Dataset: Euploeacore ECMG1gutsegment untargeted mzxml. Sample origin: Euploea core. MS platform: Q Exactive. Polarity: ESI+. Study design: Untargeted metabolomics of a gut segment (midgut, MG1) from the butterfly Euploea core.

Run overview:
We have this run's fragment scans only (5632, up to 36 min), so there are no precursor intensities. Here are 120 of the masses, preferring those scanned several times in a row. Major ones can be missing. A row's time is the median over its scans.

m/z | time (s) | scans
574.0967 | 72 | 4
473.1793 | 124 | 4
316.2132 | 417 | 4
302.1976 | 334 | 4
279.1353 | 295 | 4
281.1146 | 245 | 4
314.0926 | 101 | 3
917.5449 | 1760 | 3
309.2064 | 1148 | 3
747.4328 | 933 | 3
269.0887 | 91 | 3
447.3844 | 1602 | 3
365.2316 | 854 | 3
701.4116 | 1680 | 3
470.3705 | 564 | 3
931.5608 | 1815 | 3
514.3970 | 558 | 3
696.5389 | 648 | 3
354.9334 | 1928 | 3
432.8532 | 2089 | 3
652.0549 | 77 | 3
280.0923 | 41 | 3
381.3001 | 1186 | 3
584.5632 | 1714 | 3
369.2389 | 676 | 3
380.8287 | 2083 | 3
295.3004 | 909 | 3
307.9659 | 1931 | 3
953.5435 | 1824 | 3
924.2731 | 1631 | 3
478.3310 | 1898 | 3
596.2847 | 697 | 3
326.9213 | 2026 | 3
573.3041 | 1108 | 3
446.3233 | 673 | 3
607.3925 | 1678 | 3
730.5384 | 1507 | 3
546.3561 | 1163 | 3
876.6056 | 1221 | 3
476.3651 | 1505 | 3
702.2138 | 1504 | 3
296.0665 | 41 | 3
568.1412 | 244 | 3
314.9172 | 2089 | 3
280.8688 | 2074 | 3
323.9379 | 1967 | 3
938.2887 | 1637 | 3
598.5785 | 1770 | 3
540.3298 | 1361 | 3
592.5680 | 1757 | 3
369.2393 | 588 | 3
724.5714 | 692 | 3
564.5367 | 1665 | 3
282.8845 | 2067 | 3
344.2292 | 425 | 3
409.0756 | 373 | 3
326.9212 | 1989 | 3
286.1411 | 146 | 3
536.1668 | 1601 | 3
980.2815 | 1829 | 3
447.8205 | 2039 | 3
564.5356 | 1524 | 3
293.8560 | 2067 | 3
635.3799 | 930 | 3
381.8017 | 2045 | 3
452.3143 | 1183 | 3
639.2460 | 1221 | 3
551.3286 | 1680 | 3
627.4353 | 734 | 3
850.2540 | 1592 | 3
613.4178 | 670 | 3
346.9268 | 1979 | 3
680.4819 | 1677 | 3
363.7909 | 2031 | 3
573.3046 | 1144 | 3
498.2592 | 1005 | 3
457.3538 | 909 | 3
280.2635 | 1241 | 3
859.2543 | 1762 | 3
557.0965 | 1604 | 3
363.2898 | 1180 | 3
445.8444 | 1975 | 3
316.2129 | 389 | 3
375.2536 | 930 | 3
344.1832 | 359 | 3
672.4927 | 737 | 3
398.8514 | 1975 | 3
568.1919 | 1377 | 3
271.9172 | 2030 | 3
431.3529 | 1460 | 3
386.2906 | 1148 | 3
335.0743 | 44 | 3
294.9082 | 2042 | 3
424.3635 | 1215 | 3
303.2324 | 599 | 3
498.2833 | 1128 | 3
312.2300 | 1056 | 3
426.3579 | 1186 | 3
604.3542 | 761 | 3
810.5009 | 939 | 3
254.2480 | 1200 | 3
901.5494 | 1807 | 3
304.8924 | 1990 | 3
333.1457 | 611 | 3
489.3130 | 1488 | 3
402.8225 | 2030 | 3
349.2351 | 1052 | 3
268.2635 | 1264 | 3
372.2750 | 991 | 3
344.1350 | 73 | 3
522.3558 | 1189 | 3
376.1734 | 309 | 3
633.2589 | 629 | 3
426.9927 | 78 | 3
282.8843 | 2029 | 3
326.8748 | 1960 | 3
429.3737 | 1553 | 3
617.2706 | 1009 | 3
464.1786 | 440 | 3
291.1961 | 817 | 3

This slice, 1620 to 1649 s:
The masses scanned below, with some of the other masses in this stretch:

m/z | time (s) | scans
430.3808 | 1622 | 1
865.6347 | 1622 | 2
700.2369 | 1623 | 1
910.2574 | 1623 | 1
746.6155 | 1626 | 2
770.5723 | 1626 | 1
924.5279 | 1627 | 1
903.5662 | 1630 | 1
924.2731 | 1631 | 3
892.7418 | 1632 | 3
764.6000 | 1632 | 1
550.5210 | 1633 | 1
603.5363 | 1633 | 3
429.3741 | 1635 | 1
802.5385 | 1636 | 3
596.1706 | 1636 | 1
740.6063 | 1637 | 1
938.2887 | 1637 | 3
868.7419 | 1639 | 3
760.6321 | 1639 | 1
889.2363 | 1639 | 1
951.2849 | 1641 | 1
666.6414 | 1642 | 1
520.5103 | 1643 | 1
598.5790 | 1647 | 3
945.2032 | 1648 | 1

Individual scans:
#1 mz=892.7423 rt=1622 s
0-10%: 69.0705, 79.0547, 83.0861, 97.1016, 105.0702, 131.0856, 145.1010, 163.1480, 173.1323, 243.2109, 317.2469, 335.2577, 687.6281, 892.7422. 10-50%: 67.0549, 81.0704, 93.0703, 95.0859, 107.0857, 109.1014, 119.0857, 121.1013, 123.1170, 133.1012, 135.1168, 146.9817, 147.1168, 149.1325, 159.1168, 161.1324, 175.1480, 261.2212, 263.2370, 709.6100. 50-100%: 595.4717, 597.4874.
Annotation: Level 3: TG 54:8 | C57H94O6 | [M+NH4]+. Sum composition; the individual chains are not resolved.
Annotated peaks:
  67.0549 C5H7+
  69.0705 C5H9+
  79.0547 C6H7+
  81.0704 C6H9+
  83.0861 C6H11+
  93.0703 C7H9+
  95.0859 C7H11+
  97.1016 C7H13+
  105.0702 C8H9+
  107.0857 C8H11+
  109.1014 C8H13+
  119.0857 C9H11+
  121.1013 C9H13+
  123.1170 C9H15+
  131.0856 C10H11+
  133.1012 C10H13+
  135.1168 C10H15+
  145.1010 C11H13+
  147.1168 C11H15+
  149.1325 C11H17+
  159.1168 C12H15+
  161.1324 C12H17+
  163.1480 C12H19+
  173.1323 C13H17+
  175.1480 C13H19+
  243.2109 C18H27+
  261.2212 C18H29O+
  263.2370 C18H31O+
  317.2469 C21H33O2+
  335.2577 C21H35O3+
  595.4717 C39H63O4+
  597.4874 C39H65O4+
  687.6281 C45H83O4+
  892.7422 C57H98NO6+ precursor

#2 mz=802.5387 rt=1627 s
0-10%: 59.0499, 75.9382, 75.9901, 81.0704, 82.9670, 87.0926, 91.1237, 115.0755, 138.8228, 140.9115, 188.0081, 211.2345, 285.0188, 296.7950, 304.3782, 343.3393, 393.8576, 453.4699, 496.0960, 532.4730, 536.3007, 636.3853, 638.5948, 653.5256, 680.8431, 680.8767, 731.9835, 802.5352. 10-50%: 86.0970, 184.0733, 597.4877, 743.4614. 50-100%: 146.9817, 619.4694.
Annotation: C44H78NNaO8P+; most likely C44H78NO8P as [M+Na]+. No structure assigned. Confidence 0.94. Likely class: Glycerophospholipids.
Annotated peaks:
  86.0970 C5H12N+
  146.9817 C2H5NaO4P+
  188.0081 C4H8NNaO4P+
  743.4614 C41H69NaO8P+ loss of C3H9N
  802.5352 C44H78NNaO8P+ precursor

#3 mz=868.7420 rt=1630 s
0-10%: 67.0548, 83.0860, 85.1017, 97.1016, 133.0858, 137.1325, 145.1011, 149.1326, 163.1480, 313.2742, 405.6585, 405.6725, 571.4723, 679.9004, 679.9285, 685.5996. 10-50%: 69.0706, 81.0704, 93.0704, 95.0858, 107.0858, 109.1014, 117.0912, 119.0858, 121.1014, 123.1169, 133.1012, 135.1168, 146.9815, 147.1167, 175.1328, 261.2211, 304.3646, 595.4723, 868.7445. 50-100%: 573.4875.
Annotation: triacylglycerol; TG 52:6; C55H94O6; [M+NH4]+. Sum composition; the individual chains are not resolved.
Annotated peaks:
  67.0548 C5H7+
  69.0706 C5H9+
  81.0704 C6H9+
  83.0860 C6H11+
  85.1017 C6H13+
  93.0704 C7H9+
  95.0858 C7H11+
  97.1016 C7H13+
  107.0858 C8H11+
  109.1014 C8H13+
  117.0912 C6H13O2+
  119.0858 C9H11+
  121.1014 C9H13+
  123.1169 C9H15+
  133.1012 C10H13+
  135.1168 C10H15+
  137.1325 C10H17+
  145.1011 C11H13+
  147.1167 C11H15+
  149.1326 C11H17+
  163.1480 C12H19+
  175.1328 C9H19O3+
  261.2211 C18H29O+
  313.2742 C19H37O3+
  571.4723 C37H63O4+
  573.4875 C37H65O4+
  595.4723 C39H63O4+
  868.7445 C55H98NO6+ precursor

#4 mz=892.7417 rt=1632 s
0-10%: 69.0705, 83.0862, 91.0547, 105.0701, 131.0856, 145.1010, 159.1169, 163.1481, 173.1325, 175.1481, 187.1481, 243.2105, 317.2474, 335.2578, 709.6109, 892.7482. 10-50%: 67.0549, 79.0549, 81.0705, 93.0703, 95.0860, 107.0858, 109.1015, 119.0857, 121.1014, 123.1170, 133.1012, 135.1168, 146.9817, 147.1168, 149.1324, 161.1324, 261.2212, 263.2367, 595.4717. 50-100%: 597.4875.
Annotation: [M+NH4]+ of TG 54:8, C57H94O6 (rule-based lipid annotation). Sum composition; the individual chains are not resolved.
Annotated peaks:
  67.0549 C5H7+
  69.0705 C5H9+
  79.0549 C6H7+
  81.0705 C6H9+
  83.0862 C6H11+
  91.0547 C7H7+
  93.0703 C7H9+
  95.0860 C7H11+
  105.0701 C8H9+
  107.0858 C8H11+
  109.1015 C8H13+
  119.0857 C9H11+
  121.1014 C9H13+
  123.1170 C9H15+
  131.0856 C10H11+
  133.1012 C10H13+
  135.1168 C10H15+
  145.1010 C11H13+
  147.1168 C11H15+
  149.1324 C11H17+
  159.1169 C12H15+
  161.1324 C12H17+
  163.1481 C12H19+
  173.1325 C13H17+
  175.1481 C13H19+
  187.1481 C14H19+
  243.2105 C18H27+
  261.2212 C18H29O+
  263.2367 C18H31O+
  317.2474 C21H33O2+
  335.2578 C21H35O3+
  595.4717 C39H63O4+
  597.4875 C39H65O4+
  709.6109 C47H81O4+ loss of C10H17NO2
  892.7482 C57H98NO6+ precursor

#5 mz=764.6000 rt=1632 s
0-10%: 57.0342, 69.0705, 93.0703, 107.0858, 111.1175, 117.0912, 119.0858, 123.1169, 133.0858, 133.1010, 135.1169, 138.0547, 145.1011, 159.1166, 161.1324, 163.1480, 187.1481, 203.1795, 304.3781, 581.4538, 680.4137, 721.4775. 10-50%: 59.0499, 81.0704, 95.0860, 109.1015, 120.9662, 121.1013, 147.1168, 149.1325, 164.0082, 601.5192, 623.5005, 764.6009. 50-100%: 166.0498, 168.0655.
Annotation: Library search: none. Formula: undetermined. Small ions: 163.1480 C12H19+, 161.1324 C12H17+, 149.1325 C11H17+, 147.1168 C11H15+, 145.1011 C11H13+, 135.1169 C10H15+, 123.1169 C9H15+, 121.1013 C9H13+, 119.0858 C9H11+, 117.0912 C6H13O2+, 109.1015 C8H13+, 107.0858 C8H11+, 95.0860 C7H11+, 93.0703 C7H9+, 81.0704 C6H9+, 69.0705 C5H9+, 59.0499 C3H7O+.

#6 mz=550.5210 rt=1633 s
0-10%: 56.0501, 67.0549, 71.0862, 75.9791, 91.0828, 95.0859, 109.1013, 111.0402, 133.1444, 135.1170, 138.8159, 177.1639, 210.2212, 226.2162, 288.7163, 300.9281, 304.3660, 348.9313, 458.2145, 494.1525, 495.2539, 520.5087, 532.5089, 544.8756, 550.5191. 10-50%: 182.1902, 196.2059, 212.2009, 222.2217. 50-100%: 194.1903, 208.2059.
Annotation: C35H68NO3+; most likely C35H67NO3 as [M+H]+. No structure assigned. Confidence 0.98. Likely class: Sphingolipids.
Annotated peaks:
  182.1902 C12H24N+
  194.1903 C13H24N+
  196.2059 C13H26N+
  208.2059 C14H26N+
  210.2212 C14H28N+
  212.2009 C13H26NO+
  222.2217 C15H28N+
  226.2162 C14H28NO+
  520.5087 C34H66NO2+ loss of CH2O
  550.5191 C35H68NO3+ precursor

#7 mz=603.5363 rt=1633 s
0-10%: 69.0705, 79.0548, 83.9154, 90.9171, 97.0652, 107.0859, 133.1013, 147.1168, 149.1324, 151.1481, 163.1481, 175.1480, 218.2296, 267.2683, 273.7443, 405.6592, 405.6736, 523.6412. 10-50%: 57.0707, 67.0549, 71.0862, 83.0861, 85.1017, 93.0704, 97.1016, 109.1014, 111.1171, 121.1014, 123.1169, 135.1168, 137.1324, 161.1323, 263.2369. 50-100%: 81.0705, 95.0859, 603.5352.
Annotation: C39H71O4+; most likely C39H72O5 as [M+H-H2O]+. No structure assigned. Confidence 0.86. Likely class: Glycerolipids.
Annotated peaks:
  57.0707 C4H9+
  67.0549 C5H7+
  69.0705 C5H9+
  71.0862 C5H11+
  79.0548 C6H7+
  81.0705 C6H9+
  83.0861 C6H11+
  85.1017 C6H13+
  93.0704 C7H9+
  95.0859 C7H11+
  97.0652 C6H9O+
  97.1016 C7H13+
  107.0859 C8H11+
  109.1014 C8H13+
  111.1171 C8H15+
  121.1014 C9H13+
  123.1169 C9H15+
  133.1013 C10H13+
  135.1168 C10H15+
  137.1324 C10H17+
  147.1168 C11H15+
  149.1324 C11H17+
  151.1481 C11H19+
  161.1323 C12H17+
  163.1481 C12H19+
  175.1480 C13H19+
  263.2369 C18H31O+
  267.2683 C18H35O+
  603.5352 C39H71O4+ precursor

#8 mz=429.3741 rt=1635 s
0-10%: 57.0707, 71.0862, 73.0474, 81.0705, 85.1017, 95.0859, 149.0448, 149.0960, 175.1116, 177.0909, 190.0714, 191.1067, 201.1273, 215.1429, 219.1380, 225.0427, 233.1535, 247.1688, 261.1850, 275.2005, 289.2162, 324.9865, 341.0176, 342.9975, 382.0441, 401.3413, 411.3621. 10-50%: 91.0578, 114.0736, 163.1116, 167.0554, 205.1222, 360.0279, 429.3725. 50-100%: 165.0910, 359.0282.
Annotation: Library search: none. Formula: undetermined. Small ions: 85.1017 C6H13+, 71.0862 C5H11+, 57.0707 C4H9+.

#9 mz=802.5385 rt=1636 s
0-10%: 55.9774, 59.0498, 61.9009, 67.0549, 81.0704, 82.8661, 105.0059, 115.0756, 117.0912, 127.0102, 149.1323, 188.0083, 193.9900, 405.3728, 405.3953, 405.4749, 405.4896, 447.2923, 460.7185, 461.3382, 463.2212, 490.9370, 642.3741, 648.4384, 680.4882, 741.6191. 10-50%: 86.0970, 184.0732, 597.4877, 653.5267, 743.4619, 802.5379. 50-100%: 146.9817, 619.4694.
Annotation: C44H78NNaO8P+; most likely C44H78NO8P as [M+Na]+. No structure assigned. Confidence 0.93. Likely class: Glycerophospholipids.
Annotated peaks:
  59.0498 C3H7O+
  86.0970 C5H12N+
  146.9817 C2H5NaO4P+
  188.0083 C4H8NNaO4P+
  743.4619 C41H69NaO8P+ loss of C3H9N
  802.5379 C44H78NNaO8P+ precursor

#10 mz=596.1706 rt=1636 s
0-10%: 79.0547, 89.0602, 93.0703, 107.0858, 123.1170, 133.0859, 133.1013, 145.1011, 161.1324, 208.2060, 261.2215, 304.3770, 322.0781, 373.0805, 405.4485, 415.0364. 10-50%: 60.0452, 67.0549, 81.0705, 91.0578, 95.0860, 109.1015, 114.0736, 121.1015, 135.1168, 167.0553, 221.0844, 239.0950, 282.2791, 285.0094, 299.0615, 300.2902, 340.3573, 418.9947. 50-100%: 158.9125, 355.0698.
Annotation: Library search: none. Formula: undetermined. Small ions: 161.1324 C12H17+, 145.1011 C11H13+, 135.1168 C10H15+, 133.1013 C10H13+, 123.1170 C9H15+, 121.1015 C9H13+, 109.1015 C8H13+, 107.0858 C8H11+, 95.0860 C7H11+, 93.0703 C7H9+, 89.0602 C4H9O2+, 81.0705 C6H9+, 79.0547 C6H7+, 67.0549 C5H7+, 60.0452 C2H6NO+.

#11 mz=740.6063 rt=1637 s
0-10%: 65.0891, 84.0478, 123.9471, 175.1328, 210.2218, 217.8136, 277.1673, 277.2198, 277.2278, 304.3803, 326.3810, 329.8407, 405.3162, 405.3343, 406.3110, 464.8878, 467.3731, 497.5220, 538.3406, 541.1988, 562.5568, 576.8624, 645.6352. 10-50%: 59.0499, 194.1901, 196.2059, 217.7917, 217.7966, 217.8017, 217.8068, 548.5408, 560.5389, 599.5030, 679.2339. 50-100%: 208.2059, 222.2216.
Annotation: C43H82NO8+; most likely C43H81NO8 as [M+H]+. No structure assigned. Confidence 0.78. Likely class: Sphingolipids.
Annotated peaks:
  59.0499 C3H7O+
  175.1328 C9H19O3+
  194.1901 C13H24N+
  196.2059 C13H26N+
  208.2059 C14H26N+
  210.2218 C14H28N+
  222.2216 C15H28N+
  405.3162 C29H41O+
  406.3110 C28H40NO+
  467.3731 C28H51O5+
  548.5408 C36H70NO2+ loss of C7H12O6
  560.5389 C37H70NO2+ loss of C6H12O6
  562.5568 C37H72NO2+ loss of C6H10O6

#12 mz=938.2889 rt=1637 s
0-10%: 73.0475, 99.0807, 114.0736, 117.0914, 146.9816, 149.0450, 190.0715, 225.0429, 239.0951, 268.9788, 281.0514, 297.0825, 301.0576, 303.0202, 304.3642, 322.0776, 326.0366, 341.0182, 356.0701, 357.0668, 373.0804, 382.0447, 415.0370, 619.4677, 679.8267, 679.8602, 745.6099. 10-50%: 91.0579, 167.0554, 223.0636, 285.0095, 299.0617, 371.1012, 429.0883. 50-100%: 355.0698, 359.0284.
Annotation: Likely siloxane background ion. Confidence 0.95.

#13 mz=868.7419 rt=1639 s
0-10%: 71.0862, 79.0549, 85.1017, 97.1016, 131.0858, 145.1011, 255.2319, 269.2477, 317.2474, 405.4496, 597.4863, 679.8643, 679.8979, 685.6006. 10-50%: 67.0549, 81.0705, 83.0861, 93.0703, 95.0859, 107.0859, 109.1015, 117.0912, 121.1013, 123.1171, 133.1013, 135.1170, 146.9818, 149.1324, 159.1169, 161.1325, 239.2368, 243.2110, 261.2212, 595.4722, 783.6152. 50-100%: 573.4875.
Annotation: Level 3: TG 52:6 | C55H94O6 | [M+NH4]+. Only the total of carbons and double bonds is known.
Annotated peaks:
  67.0549 C5H7+
  71.0862 C5H11+
  79.0549 C6H7+
  81.0705 C6H9+
  83.0861 C6H11+
  85.1017 C6H13+
  93.0703 C7H9+
  95.0859 C7H11+
  97.1016 C7H13+
  107.0859 C8H11+
  109.1015 C8H13+
  117.0912 C6H13O2+
  121.1013 C9H13+
  123.1171 C9H15+
  131.0858 C10H11+
  133.1013 C10H13+
  135.1170 C10H15+
  145.1011 C11H13+
  149.1324 C11H17+
  159.1169 C12H15+
  161.1325 C12H17+
  239.2368 C16H31O+
  243.2110 C18H27+
  255.2319 C16H31O2+
  261.2212 C18H29O+
  269.2477 C17H33O2+
  317.2474 C21H33O2+
  573.4875 C37H65O4+
  595.4722 C39H63O4+
  597.4863 C39H65O4+

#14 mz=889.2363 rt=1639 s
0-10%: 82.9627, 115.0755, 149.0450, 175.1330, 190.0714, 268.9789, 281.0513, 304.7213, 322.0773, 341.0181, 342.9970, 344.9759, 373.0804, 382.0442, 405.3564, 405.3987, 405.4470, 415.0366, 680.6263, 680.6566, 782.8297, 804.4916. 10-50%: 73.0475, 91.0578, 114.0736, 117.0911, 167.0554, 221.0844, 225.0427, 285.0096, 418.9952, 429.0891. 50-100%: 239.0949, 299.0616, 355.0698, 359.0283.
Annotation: Likely siloxane background ion. Confidence 0.95.

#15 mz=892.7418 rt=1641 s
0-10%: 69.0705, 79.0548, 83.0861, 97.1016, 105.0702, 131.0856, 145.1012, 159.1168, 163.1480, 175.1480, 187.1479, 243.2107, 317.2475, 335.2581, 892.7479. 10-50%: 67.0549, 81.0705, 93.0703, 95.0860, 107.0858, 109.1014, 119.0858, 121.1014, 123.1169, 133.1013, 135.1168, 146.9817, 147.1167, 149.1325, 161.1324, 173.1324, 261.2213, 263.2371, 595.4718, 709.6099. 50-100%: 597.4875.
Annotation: triacylglycerol; TG 54:8; C57H94O6; [M+NH4]+. Sum composition; the individual chains are not resolved.
Annotated peaks:
  67.0549 C5H7+
  69.0705 C5H9+
  79.0548 C6H7+
  81.0705 C6H9+
  83.0861 C6H11+
  93.0703 C7H9+
  95.0860 C7H11+
  97.1016 C7H13+
  105.0702 C8H9+
  107.0858 C8H11+
  109.1014 C8H13+
  119.0858 C9H11+
  121.1014 C9H13+
  123.1169 C9H15+
  131.0856 C10H11+
  133.1013 C10H13+
  135.1168 C10H15+
  145.1012 C11H13+
  147.1167 C11H15+
  149.1325 C11H17+
  159.1168 C12H15+
  161.1324 C12H17+
  163.1480 C12H19+
  173.1324 C13H17+
  175.1480 C13H19+
  187.1479 C14H19+
  243.2107 C18H27+
  261.2213 C18H29O+
  263.2371 C18H31O+
  317.2475 C21H33O2+
  335.2581 C21H35O3+
  595.4718 C39H63O4+
  597.4875 C39H65O4+
  892.7479 C57H98NO6+ precursor

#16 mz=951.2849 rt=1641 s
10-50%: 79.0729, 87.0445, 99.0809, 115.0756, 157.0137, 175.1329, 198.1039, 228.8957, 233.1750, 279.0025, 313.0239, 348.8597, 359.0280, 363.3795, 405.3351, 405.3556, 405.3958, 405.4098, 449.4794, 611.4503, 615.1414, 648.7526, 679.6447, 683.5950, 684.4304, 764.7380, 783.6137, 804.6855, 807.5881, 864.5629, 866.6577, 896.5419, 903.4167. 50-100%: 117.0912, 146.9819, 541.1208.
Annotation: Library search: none. Formula: undetermined. Small ions: 157.0137 C6H5O5+, 117.0912 C6H13O2+, 115.0756 C6H11O2+, 99.0809 C6H11O+, 87.0445 C4H7O2+.

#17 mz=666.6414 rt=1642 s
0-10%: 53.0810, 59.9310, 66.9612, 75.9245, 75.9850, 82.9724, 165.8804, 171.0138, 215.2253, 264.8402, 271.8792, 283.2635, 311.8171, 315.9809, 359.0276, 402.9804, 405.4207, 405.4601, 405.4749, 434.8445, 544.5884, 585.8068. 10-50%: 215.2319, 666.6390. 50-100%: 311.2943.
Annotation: Tentative composition C42H84NO4+. Confidence 0.69.
Annotated peaks:
  311.2943 C20H39O2+
  666.6390 C42H84NO4+ precursor
Ranked candidates for C42H84NO4 [M]+:
  dimethylbis[2-(octadecanoyloxy)ethyl]azanium, CCCCCCCCCCCCCCCCCC(=O)OCC[N+](C)(C)CCOC(=O)CCCCCCCCCCCCCCCCC 0.16
  not listed 0.84

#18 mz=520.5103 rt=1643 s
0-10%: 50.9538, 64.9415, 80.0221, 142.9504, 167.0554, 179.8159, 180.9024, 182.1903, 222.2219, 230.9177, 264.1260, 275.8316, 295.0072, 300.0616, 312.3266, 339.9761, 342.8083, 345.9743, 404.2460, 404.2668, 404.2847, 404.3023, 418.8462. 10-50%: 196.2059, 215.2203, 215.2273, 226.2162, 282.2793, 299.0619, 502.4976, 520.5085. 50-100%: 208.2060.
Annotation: Tentative composition C34H66NO2+. Confidence 0.80. Likely class: Sphingolipids.
Annotated peaks:
  196.2059 C13H26N+
  208.2060 C14H26N+
  222.2219 C15H28N+
  226.2162 C14H28NO+
  282.2793 C18H36NO+
  502.4976 C34H64NO+ loss of H2O
  520.5085 C34H66NO2+ precursor

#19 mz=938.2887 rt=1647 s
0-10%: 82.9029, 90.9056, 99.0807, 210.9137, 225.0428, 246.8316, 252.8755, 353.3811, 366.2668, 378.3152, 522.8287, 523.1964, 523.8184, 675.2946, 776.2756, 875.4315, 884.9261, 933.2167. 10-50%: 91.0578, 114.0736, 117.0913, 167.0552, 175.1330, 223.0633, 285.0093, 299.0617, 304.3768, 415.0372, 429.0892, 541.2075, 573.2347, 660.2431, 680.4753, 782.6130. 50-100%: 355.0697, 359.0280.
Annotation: Likely siloxane background ion. A better scan would help confirm this. Confidence 0.93.

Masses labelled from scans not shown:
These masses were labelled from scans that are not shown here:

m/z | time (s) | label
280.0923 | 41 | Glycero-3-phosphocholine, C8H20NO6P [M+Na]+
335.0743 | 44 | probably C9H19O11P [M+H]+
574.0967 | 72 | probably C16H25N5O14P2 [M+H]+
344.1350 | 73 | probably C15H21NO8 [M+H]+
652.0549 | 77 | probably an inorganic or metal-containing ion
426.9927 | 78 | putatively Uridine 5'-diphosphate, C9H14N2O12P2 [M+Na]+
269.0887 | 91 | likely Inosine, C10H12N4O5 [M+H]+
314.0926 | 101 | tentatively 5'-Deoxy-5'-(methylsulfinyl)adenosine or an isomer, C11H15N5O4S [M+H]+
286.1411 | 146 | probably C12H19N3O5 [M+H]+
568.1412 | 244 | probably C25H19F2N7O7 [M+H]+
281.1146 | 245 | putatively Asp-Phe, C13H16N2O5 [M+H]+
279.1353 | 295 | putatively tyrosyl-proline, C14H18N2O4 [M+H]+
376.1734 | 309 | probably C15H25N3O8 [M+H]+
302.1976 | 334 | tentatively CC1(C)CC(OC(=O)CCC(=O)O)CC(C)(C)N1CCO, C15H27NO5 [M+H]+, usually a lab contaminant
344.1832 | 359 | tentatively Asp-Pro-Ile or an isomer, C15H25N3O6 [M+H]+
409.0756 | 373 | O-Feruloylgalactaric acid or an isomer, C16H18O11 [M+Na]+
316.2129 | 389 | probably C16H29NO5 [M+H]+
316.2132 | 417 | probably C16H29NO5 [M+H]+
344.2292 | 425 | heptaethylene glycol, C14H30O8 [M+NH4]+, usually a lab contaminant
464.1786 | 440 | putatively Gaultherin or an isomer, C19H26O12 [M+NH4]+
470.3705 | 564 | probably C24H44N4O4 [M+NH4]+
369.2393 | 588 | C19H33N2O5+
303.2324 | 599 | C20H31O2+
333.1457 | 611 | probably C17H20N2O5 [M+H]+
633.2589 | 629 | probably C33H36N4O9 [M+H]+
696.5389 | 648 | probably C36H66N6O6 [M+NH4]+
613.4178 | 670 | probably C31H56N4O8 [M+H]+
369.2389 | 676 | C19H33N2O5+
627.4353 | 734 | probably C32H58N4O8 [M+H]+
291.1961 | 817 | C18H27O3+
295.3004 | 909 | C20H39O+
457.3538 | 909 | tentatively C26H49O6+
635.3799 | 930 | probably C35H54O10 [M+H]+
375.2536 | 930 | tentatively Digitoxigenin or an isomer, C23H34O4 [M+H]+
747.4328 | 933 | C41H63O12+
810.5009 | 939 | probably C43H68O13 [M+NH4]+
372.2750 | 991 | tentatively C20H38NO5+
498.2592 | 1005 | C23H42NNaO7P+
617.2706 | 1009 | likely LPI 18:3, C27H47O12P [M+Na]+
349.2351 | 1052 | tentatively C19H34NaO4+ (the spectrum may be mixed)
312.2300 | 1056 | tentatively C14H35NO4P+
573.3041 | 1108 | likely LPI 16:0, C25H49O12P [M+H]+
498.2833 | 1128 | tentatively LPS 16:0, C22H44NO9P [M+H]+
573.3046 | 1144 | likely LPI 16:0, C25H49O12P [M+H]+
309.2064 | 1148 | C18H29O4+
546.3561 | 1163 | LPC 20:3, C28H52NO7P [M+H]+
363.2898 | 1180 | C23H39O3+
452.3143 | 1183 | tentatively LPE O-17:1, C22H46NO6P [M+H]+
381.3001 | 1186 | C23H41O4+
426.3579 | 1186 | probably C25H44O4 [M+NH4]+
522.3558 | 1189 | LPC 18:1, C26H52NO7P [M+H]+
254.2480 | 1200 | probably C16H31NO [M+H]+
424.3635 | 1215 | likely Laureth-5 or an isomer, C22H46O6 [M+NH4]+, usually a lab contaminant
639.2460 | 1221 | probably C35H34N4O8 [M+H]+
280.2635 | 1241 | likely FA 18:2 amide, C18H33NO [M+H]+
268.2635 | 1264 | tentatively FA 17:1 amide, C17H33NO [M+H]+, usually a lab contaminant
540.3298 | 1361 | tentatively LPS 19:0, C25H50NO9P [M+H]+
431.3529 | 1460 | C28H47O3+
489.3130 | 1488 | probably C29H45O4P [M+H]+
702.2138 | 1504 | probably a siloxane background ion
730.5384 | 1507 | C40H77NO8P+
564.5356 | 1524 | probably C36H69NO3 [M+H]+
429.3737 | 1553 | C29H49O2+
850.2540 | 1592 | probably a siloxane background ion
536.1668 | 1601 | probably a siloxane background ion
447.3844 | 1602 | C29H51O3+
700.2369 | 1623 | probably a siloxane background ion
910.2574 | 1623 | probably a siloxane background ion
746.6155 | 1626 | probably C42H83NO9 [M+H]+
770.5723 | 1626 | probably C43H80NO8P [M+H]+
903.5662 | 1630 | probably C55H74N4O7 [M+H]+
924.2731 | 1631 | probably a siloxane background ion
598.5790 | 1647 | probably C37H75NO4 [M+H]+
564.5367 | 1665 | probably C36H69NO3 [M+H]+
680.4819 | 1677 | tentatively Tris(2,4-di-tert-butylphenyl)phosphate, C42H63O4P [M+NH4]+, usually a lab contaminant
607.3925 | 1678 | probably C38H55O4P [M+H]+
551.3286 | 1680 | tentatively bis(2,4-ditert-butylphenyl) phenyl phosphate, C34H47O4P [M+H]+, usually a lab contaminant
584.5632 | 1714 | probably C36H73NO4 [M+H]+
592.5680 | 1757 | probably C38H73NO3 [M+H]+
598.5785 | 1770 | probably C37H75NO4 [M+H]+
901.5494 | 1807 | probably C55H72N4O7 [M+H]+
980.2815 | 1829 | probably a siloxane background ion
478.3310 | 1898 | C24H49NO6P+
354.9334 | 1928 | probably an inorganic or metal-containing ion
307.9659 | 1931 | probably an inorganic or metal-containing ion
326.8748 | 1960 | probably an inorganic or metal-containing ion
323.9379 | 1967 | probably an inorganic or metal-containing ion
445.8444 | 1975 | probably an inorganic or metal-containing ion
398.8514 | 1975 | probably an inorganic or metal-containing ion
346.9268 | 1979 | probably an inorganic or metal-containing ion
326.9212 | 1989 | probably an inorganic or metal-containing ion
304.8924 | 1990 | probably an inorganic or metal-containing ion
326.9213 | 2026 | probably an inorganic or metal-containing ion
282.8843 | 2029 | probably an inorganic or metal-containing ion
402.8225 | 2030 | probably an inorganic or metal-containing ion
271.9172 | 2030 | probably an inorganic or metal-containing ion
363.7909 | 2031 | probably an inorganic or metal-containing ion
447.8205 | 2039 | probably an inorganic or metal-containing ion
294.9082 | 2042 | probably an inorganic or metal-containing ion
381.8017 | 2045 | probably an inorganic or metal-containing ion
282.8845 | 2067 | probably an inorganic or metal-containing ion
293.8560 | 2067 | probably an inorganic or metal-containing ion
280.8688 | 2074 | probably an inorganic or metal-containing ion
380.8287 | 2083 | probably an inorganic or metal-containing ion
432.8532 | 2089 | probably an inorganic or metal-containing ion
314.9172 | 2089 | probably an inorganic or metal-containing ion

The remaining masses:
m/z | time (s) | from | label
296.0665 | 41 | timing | probably [M+K]+ of the molecule that gives 280.0923 (Glycero-3-phosphocholine)
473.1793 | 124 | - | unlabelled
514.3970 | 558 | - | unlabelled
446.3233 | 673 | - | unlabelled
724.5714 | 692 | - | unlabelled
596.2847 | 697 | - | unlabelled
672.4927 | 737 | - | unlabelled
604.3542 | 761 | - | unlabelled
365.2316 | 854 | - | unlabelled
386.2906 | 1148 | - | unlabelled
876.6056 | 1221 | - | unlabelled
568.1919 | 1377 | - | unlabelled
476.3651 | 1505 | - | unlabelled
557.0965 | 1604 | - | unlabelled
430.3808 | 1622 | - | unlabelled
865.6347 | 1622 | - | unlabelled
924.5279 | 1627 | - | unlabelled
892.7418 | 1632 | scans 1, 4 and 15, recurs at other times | TG 54:8, C57H94O6 [M+NH4]+ (perhaps background, or a peak's tail)
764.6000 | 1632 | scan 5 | unlabelled
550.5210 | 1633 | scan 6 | probably C35H67NO3 [M+H]+
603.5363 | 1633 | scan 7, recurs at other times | probably C39H72O5 [M+H-H2O]+ (perhaps background, or a peak's tail)
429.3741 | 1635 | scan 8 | unlabelled
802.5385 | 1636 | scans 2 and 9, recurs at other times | probably C44H78NO8P [M+Na]+ (perhaps background, or a peak's tail)
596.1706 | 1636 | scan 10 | unlabelled
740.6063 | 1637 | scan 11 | probably C43H81NO8 [M+H]+
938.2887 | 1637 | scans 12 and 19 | probably a siloxane background ion
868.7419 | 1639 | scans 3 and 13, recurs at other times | TG 52:6, C55H94O6 [M+NH4]+ (perhaps background, or a peak's tail)
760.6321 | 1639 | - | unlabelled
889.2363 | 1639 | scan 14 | probably a siloxane background ion
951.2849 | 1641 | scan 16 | unlabelled
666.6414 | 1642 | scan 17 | tentatively C42H84NO4+
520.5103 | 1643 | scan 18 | tentatively C34H66NO2+
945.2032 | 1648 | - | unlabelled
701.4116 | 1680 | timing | probably [M+K]+ of the molecule that gives 680.4819 (tentatively Tris(2,4-di-tert-butylphenyl)phosphate), usually a lab contaminant
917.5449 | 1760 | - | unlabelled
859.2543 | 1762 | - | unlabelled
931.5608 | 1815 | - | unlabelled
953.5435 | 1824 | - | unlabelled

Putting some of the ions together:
- At 41 s, 2 masses probably come from one molecule, Glycero-3-phosphocholine (C8H20NO6P): 280.0923 [M+Na]+ and 296.0665 [M+K]+.
- At 1677 s, 2 masses probably come from one molecule, tentatively Tris(2,4-di-tert-butylphenyl)phosphate (C42H63O4P), usually a lab contaminant: 680.4819 [M+NH4]+ and 701.4116 [M+K]+.